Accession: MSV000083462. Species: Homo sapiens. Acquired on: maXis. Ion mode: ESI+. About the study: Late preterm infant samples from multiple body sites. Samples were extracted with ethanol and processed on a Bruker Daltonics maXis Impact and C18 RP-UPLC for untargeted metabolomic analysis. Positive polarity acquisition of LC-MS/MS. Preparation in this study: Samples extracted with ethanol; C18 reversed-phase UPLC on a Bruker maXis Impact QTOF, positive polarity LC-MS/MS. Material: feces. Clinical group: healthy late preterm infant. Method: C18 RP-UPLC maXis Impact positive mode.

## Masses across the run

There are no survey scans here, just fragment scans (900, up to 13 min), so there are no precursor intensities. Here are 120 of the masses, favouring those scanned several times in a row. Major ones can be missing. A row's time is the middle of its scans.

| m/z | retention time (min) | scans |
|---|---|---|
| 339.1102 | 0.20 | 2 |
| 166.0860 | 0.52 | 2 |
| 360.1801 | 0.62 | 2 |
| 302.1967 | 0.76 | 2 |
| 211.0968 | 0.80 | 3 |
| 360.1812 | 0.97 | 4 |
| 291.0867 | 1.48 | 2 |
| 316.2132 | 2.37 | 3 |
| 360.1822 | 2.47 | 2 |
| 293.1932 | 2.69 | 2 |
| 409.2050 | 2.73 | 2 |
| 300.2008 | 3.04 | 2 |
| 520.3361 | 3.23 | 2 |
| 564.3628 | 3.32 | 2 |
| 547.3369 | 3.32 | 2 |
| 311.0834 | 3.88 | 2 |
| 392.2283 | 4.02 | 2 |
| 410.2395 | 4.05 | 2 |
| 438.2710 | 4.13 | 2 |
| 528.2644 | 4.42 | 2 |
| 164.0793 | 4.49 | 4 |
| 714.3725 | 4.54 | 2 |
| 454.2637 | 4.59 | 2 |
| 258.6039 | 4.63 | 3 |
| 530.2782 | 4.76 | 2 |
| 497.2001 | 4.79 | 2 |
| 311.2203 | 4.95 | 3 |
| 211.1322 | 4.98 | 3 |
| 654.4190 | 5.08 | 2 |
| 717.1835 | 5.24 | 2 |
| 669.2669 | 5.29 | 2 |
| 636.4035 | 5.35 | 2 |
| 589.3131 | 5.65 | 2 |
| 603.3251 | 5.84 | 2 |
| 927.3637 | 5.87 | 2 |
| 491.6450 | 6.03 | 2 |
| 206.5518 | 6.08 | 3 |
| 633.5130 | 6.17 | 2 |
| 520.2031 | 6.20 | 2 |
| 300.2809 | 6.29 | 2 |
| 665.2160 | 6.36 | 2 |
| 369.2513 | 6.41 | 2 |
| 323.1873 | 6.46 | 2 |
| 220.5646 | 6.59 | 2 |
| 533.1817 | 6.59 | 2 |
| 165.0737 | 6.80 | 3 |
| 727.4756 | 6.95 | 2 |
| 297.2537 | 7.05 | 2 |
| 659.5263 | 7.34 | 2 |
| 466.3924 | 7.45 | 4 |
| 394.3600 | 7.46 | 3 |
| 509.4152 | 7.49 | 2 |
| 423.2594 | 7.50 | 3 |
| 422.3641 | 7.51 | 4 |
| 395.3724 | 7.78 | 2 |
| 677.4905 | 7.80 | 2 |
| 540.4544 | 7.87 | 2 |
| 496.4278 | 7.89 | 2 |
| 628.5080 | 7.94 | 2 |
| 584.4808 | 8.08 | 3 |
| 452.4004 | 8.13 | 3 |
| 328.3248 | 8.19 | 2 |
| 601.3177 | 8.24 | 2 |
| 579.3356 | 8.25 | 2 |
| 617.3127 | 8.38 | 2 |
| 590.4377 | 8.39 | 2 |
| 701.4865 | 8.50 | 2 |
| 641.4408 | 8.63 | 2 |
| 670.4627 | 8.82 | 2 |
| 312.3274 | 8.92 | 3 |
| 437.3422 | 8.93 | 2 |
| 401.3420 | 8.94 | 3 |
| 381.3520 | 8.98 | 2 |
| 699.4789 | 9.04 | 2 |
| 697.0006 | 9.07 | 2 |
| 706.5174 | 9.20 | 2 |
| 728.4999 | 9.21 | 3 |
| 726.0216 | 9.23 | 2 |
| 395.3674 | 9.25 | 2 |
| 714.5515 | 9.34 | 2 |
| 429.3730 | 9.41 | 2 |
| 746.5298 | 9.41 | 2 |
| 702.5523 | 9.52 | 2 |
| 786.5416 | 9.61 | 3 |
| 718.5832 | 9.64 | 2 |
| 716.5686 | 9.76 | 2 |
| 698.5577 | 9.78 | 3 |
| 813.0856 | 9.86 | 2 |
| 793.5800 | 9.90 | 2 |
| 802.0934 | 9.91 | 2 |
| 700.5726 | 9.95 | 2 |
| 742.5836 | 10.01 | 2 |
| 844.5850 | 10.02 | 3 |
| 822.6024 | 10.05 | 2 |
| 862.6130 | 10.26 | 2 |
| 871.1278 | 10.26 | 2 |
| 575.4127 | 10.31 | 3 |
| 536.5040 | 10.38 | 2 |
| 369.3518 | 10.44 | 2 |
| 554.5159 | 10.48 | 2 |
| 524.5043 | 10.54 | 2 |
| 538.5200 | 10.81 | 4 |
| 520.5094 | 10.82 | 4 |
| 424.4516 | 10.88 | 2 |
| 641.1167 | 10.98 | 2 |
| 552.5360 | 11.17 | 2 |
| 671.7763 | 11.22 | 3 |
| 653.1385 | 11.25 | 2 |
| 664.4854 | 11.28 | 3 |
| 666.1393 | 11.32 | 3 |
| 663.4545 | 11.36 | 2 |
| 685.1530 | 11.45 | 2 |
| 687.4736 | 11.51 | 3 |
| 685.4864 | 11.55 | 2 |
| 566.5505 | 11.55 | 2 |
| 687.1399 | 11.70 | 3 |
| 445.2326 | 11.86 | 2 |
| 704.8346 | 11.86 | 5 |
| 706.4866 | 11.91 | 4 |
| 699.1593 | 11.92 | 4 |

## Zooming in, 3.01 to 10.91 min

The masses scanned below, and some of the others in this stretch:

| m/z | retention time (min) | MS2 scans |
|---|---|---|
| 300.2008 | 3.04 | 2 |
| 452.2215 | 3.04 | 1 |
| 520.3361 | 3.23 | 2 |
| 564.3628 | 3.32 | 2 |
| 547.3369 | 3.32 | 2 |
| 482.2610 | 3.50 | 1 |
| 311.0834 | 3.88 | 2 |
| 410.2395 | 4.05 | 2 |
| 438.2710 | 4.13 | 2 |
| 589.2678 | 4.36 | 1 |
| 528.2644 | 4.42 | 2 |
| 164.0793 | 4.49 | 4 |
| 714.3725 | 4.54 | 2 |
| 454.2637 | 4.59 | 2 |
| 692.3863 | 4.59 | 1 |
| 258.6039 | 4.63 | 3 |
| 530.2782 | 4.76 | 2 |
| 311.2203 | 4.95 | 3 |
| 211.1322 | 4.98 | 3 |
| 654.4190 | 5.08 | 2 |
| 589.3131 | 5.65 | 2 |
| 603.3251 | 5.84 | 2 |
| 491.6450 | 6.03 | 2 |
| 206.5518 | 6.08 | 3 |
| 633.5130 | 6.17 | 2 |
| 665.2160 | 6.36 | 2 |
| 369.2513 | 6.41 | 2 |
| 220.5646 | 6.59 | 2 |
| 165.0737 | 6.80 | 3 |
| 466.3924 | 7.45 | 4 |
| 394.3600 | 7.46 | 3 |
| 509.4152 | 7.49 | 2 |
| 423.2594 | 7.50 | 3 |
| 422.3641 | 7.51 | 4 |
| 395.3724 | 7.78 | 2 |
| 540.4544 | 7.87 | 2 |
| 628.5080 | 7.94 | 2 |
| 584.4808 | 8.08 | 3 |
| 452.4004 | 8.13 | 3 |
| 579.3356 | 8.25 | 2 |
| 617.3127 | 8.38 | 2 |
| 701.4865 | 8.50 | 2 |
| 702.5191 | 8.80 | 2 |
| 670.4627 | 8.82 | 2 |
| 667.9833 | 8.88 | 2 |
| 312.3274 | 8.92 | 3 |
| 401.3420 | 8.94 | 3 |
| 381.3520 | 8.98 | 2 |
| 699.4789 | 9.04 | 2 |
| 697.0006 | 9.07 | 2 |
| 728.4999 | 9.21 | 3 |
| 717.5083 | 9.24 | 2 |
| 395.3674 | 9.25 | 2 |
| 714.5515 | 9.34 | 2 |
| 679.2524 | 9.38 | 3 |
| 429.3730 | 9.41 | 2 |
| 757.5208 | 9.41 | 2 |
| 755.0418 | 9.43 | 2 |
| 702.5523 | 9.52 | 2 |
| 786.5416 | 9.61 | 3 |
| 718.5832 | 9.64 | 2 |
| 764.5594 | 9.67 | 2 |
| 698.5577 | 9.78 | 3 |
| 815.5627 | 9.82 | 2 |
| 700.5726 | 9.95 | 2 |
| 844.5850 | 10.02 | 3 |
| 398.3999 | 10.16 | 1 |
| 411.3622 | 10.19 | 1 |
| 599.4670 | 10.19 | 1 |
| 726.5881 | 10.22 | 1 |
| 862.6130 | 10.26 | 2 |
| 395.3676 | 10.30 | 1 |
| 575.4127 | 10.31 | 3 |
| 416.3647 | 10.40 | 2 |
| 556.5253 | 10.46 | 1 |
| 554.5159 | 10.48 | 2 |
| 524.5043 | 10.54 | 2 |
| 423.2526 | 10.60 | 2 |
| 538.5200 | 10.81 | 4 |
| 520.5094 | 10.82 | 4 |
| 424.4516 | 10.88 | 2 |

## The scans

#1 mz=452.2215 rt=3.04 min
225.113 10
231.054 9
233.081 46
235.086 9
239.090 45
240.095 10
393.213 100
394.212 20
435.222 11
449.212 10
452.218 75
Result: Candidate ion formulas, none certain: C23H35NO6P+ 0.10. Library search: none.

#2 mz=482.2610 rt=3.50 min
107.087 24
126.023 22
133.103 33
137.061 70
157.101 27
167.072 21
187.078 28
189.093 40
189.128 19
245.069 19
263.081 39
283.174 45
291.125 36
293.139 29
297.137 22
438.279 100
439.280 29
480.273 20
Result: Fragments with one fitting formula: 107.087 C8H11+. No confident formula. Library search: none.

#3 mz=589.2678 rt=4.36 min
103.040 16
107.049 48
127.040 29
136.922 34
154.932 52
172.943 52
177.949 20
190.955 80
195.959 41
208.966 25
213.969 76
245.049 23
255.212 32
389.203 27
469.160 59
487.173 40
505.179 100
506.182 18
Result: Tentative composition C31H41O11+. A better scan would help confirm this. Some main peaks are unassigned, so the spectrum may be mixed.

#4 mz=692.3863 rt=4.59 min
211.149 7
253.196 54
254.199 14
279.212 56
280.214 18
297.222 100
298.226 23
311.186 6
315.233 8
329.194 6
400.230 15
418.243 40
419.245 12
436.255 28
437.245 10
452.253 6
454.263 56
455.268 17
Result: Tentative composition C33H58NO14+. Confidence 0.81.
Fragment ions:
  454.263 C20H40NO10+
  452.253 C20H38NO10+
  436.255 C20H38NO9+
  418.243 C20H36NO8+
  315.233 C21H31O2+
  311.186 C17H27O5+
  297.222 C21H29O+
  279.212 C21H27+
  253.196 C19H25+
  211.149 C16H19+

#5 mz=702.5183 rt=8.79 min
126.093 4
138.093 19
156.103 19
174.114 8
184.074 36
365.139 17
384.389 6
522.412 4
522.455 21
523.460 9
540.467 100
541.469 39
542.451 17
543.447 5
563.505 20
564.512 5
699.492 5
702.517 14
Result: Neutral losses: C6H10O5 to 540.467, C6H12O6 to 522.455. Candidate ion formulas, none certain: C38H72NO10+ 0.18. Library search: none.

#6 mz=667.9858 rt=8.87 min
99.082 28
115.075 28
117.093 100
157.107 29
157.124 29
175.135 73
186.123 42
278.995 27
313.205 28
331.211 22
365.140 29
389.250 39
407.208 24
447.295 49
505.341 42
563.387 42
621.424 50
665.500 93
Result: Fragments with one fitting formula: 157.124 C9H17O2+. No confident formula. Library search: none.

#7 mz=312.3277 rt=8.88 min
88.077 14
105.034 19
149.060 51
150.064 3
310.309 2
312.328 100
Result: Ion formula C20H42NO+; adduct and structure open. A better scan would help confirm this.

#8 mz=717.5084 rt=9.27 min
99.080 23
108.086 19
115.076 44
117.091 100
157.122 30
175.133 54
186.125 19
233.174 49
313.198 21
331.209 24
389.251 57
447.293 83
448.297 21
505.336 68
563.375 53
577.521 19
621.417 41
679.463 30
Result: Candidate ion formulas, none certain: C39H74O9P+ 0.39; C46H69O6+ 0.21. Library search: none.

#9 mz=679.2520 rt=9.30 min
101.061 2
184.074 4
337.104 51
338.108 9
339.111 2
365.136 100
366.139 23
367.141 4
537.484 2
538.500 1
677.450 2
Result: Candidate ion formulas, none certain: C40H39O10+ 0.15. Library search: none.

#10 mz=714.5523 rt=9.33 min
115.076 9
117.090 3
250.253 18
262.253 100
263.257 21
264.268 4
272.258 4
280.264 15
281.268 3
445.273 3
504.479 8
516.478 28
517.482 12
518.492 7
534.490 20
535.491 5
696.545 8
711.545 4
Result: Tentatively the lipid HexCer 34:2;O3 (C40H75NO9, [M+H]+). Confidence 0.52.
Fragment ions:
  696.545 C40H74NO8+
  534.490 C34H64NO3+
  518.492 C34H64NO2+
  516.478 C34H62NO2+
  504.479 C33H62NO2+
  280.264 C18H34NO+
  262.253 C18H32N+
  250.253 C17H32N+
  115.076 C6H11O2+

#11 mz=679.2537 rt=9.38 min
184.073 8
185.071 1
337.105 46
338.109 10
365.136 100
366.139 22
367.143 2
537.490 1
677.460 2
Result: Candidate ion formulas, none certain: C40H39O10+ 0.18. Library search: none.

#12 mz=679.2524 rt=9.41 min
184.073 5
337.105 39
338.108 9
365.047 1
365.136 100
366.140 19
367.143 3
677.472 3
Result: Candidate ion formulas, none certain: C40H39O10+ 0.16. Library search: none.

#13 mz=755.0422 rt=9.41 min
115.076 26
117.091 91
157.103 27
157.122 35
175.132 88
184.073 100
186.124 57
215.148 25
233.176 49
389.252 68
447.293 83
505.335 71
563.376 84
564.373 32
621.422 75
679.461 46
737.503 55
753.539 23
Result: No confident formula. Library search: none.

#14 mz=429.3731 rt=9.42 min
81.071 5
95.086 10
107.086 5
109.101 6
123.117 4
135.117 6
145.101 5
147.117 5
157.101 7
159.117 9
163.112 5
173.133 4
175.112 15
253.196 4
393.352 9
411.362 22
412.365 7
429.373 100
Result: [M+H]+ of C29H48O2; a weak lead is CCC(CCC(C)C1CCC2C3C(=O)C=C4CC(O)CCC4(C)C3CCC12C)C(C)C or something close to it. Confidence 0.51. Likely class: Steroids and steroid derivatives.
Structure candidates for C29H48O2 [M+H]+, most likely first:
  CCC(CCC(C)C1CCC2C3C(=O)C=C4CC(O)CCC4(C)C3CCC12C)C(C)C (24%)
  6alpha-hydroxystigmast-4-en-3-one, CCC(CCC(C)C1CCC2C3CC(O)C4=CC(=O)CCC4(C)C3CCC12C)C(C)C (10%)
  CCC(CCC(C)C1CCC2C3C(C=O)=C4CC(O)CCC4(C)C3CCC12C)C(C)C (5%)
  not listed (61%)
Fragment ions:
  429.373 precursor
  411.362 C29H47O+
  393.352 C29H45+
  175.112 C12H15O+
  173.133 C13H17+
  163.112 C11H15O+
  159.117 C12H15+
  157.101 C12H13+
  147.117 C11H15+
  145.101 C11H13+
  135.117 C10H15+
  123.117 C9H15+
  109.101 C8H13+
  107.086 C8H11+
  95.086 C7H11+
  81.071 C6H9+

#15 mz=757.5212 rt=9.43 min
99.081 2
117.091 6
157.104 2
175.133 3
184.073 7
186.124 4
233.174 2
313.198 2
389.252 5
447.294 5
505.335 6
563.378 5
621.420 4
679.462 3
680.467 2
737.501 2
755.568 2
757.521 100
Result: Tentative composition C42H75N2NaO6P+. Another ion of the same compound would help confirm this. Confidence 0.83.
Fragment ions:
  757.521 precursor
  186.124 C11H17NNa+
  175.133 C9H19O3+
  117.091 C6H13O2+
  99.081 C6H11O+

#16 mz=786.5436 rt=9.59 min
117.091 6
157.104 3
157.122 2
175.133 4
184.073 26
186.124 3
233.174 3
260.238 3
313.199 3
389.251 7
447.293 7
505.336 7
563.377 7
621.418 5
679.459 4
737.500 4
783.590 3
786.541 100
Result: Tentative composition C44H78NNaO7P+. Another ion of the same compound would help confirm this. Confidence 0.75.
Fragment ions:
  786.541 precursor
  233.174 C12H25O4+
  186.124 C11H17NNa+
  175.133 C9H19O3+
  157.122 C9H17O2+
  117.091 C6H13O2+

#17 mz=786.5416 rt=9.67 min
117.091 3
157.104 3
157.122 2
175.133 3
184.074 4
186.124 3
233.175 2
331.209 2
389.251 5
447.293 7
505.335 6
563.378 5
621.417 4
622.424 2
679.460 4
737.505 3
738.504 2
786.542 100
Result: Tentative composition C44H78NNaO7P+. Another ion of the same compound would help confirm this.

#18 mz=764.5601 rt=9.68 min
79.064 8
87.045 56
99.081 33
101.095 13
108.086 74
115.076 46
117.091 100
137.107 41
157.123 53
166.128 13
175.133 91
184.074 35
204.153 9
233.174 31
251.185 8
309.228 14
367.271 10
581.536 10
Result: Likely the lipid PC O-36:6 (C44H78NO7P, [M+H]+). A better scan would help confirm this. Confidence 0.75.
Fragment ions:
  233.174 C12H25O4+
  175.133 C9H19O3+
  157.123 C9H17O2+
  117.091 C6H13O2+
  115.076 C6H11O2+
  101.095 C6H13O+
  99.081 C6H11O+
  87.045 C4H7O2+

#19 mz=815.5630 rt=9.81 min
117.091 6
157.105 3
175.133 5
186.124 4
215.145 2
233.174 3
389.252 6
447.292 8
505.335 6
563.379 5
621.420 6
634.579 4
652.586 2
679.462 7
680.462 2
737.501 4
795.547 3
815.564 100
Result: Tentative composition C46H81NaO8P+. Another ion of the same compound would help confirm this. Confidence 0.62.
Fragment ions:
  815.564 precursor
  563.379 C31H57NaO5P+
  233.174 C12H25O4+
  215.145 C15H19O+
  175.133 C9H19O3+
  117.091 C6H13O2+

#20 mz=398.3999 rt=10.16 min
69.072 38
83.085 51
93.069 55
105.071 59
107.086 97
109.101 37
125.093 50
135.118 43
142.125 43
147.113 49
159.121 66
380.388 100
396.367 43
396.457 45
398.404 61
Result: Tentative composition C25H52NO2+. Confidence 0.77.
Fragment ions:
  398.404 precursor
  380.388 C25H50NO+
  135.118 C10H15+
  109.101 C8H13+
  107.086 C8H11+
  105.071 C8H9+
  93.069 C7H9+
  83.085 C6H11+

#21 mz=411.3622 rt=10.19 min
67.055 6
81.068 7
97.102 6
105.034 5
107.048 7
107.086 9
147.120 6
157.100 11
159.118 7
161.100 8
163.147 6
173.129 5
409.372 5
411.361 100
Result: Ion formula C29H47O+; adduct and structure open. Confidence 0.96. Likely class: Steroids and steroid derivatives. A better scan would help confirm this.
Structure candidates for C29H46O [M+H]+, most likely first:
  Stigmasta-3,5-dien-7-one, CCC(CCC(C)C1CCC2C3C(=O)C=C4C=CCCC4(C)C3CCC12C)C(C)C (18%)
  CCC(CCC(C)C1CCC2C3=CC=C4CC(O)C=CC4(C)C3CCC21C)C(C)C (17%)
  CCC(C=CC(C)C1CCC2C3CC(=O)C4CC=CCC4(C)C3CCC12C)C(C)C (11%)
  not listed (54%)
Fragment ions:
  411.361 precursor
  163.147 C12H19+
  159.118 C12H15+
  157.100 C12H13+
  107.086 C8H11+
  107.048 C7H7O+
  105.034 C7H5O+
  97.102 C7H13+
  67.055 C5H7+

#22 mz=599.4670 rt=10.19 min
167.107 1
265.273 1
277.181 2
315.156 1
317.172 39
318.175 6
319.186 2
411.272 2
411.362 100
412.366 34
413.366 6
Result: Likely formula C38H62O5 ([M+H]+, ion C38H63O5+). Confidence 0.74.
Structure candidates for C38H62O5 [M+H]+, most likely first:
  CCC(CCC(C)C1CCC2C3C(=O)C=C4CC(OC(=O)CCCCCCCC(=O)O)CCC4(C)C3CCC12C)C(C)C (in silico) (15%)
  not listed (85%)
Fragment ions:
  411.362 C29H47O+
  317.172 C19H25O4+

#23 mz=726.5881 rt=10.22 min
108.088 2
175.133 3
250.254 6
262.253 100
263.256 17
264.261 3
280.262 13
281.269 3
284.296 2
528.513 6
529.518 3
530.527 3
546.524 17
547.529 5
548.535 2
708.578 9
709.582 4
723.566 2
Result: Tentatively the lipid HexCer 36:2;O2 (C42H79NO8, [M+H]+). Confidence 0.64.
Fragment ions:
  708.578 C42H78NO7+
  546.524 C36H68NO2+
  528.513 C36H66NO+
  280.262 C18H34NO+
  262.253 C18H32N+
  250.254 C17H32N+

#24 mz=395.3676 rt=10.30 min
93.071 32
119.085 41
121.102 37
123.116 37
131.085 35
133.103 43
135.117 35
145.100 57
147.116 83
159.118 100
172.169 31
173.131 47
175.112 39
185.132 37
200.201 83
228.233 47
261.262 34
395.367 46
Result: Likely formula C29H50O2 ([M+H-2H2O]+, ion C29H47+). A better scan would help confirm this. Confidence 0.81.
Fragment ions:
  395.367 precursor
  185.132 C14H17+
  173.131 C13H17+
  159.118 C12H15+
  147.116 C11H15+
  145.100 C11H13+
  135.117 C10H15+
  133.103 C10H13+
  131.085 C10H11+
  123.116 C9H15+
  121.102 C9H13+
  119.085 C9H11+
  93.071 C7H9+

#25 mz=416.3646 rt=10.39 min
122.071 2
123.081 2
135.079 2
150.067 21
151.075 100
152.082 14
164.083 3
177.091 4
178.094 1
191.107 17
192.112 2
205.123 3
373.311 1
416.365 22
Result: Candidate ion formulas, none certain: C26H46N3O+ 0.61. The first would be C26H45N3O as [M+H]+. Assuming C26H46N3O+: peaks explained: 152.082 C7H10N3O+, 150.067 C7H8N3O+. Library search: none.

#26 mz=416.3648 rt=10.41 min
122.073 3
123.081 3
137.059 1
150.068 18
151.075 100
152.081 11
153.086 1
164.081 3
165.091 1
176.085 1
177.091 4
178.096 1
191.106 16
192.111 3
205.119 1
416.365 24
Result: Candidate ion formulas, none certain: C26H46N3O+ 0.57. The first would be C26H45N3O as [M+H]+. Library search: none.

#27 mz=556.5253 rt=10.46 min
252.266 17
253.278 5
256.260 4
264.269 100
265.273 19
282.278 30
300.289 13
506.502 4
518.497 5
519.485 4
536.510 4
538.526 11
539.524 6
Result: Tentatively the lipid Cer 34:0;O3 (C34H69NO4, [M+H]+). Confidence 0.59.
Fragment ions:
  538.526 C34H68NO3+
  300.289 C18H38NO2+
  282.278 C18H36NO+
  264.269 C18H34N+
  252.266 C17H34N+

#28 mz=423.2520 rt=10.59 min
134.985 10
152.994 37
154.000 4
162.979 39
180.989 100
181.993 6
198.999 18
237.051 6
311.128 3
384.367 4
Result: Tentatively dibutyl 2-dibutoxyphosphorylbutanedioate, CCCCOC(=O)CC(C(=O)OCCCC)P(=O)(OCCCC)OCCCC (C20H39O7P, [M+H]+). A better scan would help confirm this. Confidence 0.58.
Structure candidates for C20H39O7P [M+H]+, most likely first:
  dibutyl 2-dibutoxyphosphorylbutanedioate, CCCCOC(=O)CC(C(=O)OCCCC)P(=O)(OCCCC)OCCCC (58%)
  not listed (42%)
Fragment ions:
  237.051 C8H14O6P+
  198.999 C4H8O7P+
  180.989 C4H6O6P+
  162.979 C4H4O5P+
  152.994 C3H6O5P+
  134.985 C3H4O4P+

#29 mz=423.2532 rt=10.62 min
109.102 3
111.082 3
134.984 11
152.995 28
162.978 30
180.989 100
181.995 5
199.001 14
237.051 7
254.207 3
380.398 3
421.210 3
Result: Tentatively dibutyl 2-dibutoxyphosphorylbutanedioate, CCCCOC(=O)CC(C(=O)OCCCC)P(=O)(OCCCC)OCCCC (C20H39O7P, [M+H]+). A better scan would help confirm this. Confidence 0.58.
Structure candidates for C20H39O7P [M+H]+, most likely first:
  dibutyl 2-dibutoxyphosphorylbutanedioate, CCCCOC(=O)CC(C(=O)OCCCC)P(=O)(OCCCC)OCCCC (58%)
  not listed (42%)
Fragment ions:
  237.051 C8H14O6P+
  180.989 C4H6O6P+
  162.978 C4H4O5P+
  152.995 C3H6O5P+
  134.984 C3H4O4P+

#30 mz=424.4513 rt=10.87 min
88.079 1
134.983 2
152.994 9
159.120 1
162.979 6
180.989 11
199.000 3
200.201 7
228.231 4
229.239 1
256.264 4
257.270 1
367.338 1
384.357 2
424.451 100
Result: Ion formula C28H58NO+; adduct and structure open. A better scan would help confirm this.

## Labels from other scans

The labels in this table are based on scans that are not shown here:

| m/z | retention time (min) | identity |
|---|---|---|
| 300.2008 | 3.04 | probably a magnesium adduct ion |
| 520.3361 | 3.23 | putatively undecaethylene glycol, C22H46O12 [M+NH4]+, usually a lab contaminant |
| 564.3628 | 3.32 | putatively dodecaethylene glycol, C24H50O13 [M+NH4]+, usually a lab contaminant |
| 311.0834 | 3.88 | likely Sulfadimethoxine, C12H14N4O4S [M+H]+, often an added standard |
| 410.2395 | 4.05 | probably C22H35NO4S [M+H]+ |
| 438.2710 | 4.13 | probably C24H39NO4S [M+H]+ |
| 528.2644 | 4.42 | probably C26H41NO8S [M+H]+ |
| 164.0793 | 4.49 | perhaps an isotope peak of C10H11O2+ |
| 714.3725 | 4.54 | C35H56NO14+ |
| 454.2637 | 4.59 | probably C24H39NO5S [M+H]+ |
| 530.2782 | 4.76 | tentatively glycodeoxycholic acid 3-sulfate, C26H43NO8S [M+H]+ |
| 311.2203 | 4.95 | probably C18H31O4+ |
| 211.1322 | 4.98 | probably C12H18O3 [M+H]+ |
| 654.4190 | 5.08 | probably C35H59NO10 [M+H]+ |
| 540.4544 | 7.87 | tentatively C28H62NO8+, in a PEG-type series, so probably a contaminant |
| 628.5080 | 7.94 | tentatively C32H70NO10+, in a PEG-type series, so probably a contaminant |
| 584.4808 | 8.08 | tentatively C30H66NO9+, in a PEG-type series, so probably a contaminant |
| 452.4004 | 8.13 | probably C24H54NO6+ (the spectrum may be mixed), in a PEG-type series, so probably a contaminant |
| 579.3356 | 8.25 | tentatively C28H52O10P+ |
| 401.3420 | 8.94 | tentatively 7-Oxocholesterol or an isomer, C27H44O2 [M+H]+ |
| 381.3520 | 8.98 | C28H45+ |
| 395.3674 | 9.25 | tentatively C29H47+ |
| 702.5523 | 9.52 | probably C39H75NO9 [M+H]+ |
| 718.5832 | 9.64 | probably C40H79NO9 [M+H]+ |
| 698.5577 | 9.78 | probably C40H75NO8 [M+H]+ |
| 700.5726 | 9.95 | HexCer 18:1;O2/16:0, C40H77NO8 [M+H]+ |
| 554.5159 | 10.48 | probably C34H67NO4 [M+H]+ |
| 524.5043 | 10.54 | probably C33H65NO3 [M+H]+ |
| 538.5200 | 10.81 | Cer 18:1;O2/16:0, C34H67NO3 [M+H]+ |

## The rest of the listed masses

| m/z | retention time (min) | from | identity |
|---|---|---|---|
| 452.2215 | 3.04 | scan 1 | not assigned |
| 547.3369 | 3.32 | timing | probably [M+H]+ of the molecule that gives 564.3628 (putatively dodecaethylene glycol), usually a lab contaminant |
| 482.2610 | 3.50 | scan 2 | not assigned |
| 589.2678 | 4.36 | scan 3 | tentatively C31H41O11+ (the spectrum may be mixed) |
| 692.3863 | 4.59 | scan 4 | tentatively C33H58NO14+ |
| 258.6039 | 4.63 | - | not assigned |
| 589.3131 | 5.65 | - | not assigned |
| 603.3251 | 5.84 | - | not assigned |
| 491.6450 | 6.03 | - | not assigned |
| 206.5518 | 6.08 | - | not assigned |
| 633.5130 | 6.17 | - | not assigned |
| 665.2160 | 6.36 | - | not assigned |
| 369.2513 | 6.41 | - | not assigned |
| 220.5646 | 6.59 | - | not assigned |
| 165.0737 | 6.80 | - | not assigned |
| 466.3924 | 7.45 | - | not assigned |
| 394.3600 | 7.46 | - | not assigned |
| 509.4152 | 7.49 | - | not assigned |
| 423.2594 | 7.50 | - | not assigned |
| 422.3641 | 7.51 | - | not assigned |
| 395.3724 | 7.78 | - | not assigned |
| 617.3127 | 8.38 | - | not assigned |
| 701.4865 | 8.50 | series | probably an ethoxylated polymer, in a series 44.026 Da apart in neutral mass |
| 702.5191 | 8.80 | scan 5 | not assigned |
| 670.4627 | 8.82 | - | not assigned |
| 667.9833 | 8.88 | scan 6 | not assigned |
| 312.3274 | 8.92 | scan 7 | probably C20H42NO+ |
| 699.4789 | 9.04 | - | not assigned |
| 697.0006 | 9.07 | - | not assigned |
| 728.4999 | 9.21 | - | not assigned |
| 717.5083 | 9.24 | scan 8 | not assigned |
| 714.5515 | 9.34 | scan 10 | tentatively HexCer 34:2;O3, C40H75NO9 [M+H]+ |
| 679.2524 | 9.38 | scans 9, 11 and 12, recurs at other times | not assigned (perhaps background, or a peak's tail) |
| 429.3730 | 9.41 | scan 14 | tentatively CCC(CCC(C)C1CCC2C3C(=O)C=C4CC(O)CCC4(C)C3CCC12C)C(C)C or an isomer, C29H48O2 [M+H]+ |
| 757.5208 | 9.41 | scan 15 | tentatively C42H75N2NaO6P+ |
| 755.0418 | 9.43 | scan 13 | not assigned |
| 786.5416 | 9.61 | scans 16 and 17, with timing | probably [M+Na]+ of the molecule that gives 764.5594 (likely PC O-36:6) |
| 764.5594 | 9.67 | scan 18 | likely PC O-36:6, C44H78NO7P [M+H]+ |
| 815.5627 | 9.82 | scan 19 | tentatively C46H81NaO8P+ |
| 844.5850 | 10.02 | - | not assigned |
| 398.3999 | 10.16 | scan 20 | tentatively C25H52NO2+ |
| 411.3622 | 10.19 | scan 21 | probably C29H47O+ |
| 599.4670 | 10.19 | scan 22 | probably C38H62O5 [M+H]+ |
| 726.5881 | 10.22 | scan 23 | tentatively HexCer 36:2;O2, C42H79NO8 [M+H]+ |
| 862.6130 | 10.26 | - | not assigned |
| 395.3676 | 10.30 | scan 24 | probably C29H50O2 [M+H-2H2O]+ |
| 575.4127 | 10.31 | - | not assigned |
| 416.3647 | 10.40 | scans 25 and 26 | not assigned |
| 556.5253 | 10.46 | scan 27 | tentatively Cer 34:0;O3, C34H69NO4 [M+H]+ |
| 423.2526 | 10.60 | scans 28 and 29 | tentatively dibutyl 2-dibutoxyphosphorylbutanedioate, C20H39O7P [M+H]+, usually a lab contaminant |
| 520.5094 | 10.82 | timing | probably [M+H-H2O]+ of the molecule that gives 538.5200 (Cer 18:1;O2/16:0) |
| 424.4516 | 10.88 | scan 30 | probably C28H58NO+ |

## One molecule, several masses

- At 3.32 min, 2 masses probably come from one molecule, putatively dodecaethylene glycol (C24H50O13), usually a lab contaminant: 564.3628 [M+NH4]+ and 547.3369 [M+H]+.
- At 9.67 min, 2 masses probably come from one molecule, likely PC O-36:6 (C44H78NO7P): 764.5594 [M+H]+ and 786.5416 [M+Na]+.
- At 10.81 min, 2 masses probably come from one molecule, Cer 18:1;O2/16:0 (C34H67NO3): 538.5200 [M+H]+ and 520.5094 [M+H-H2O]+.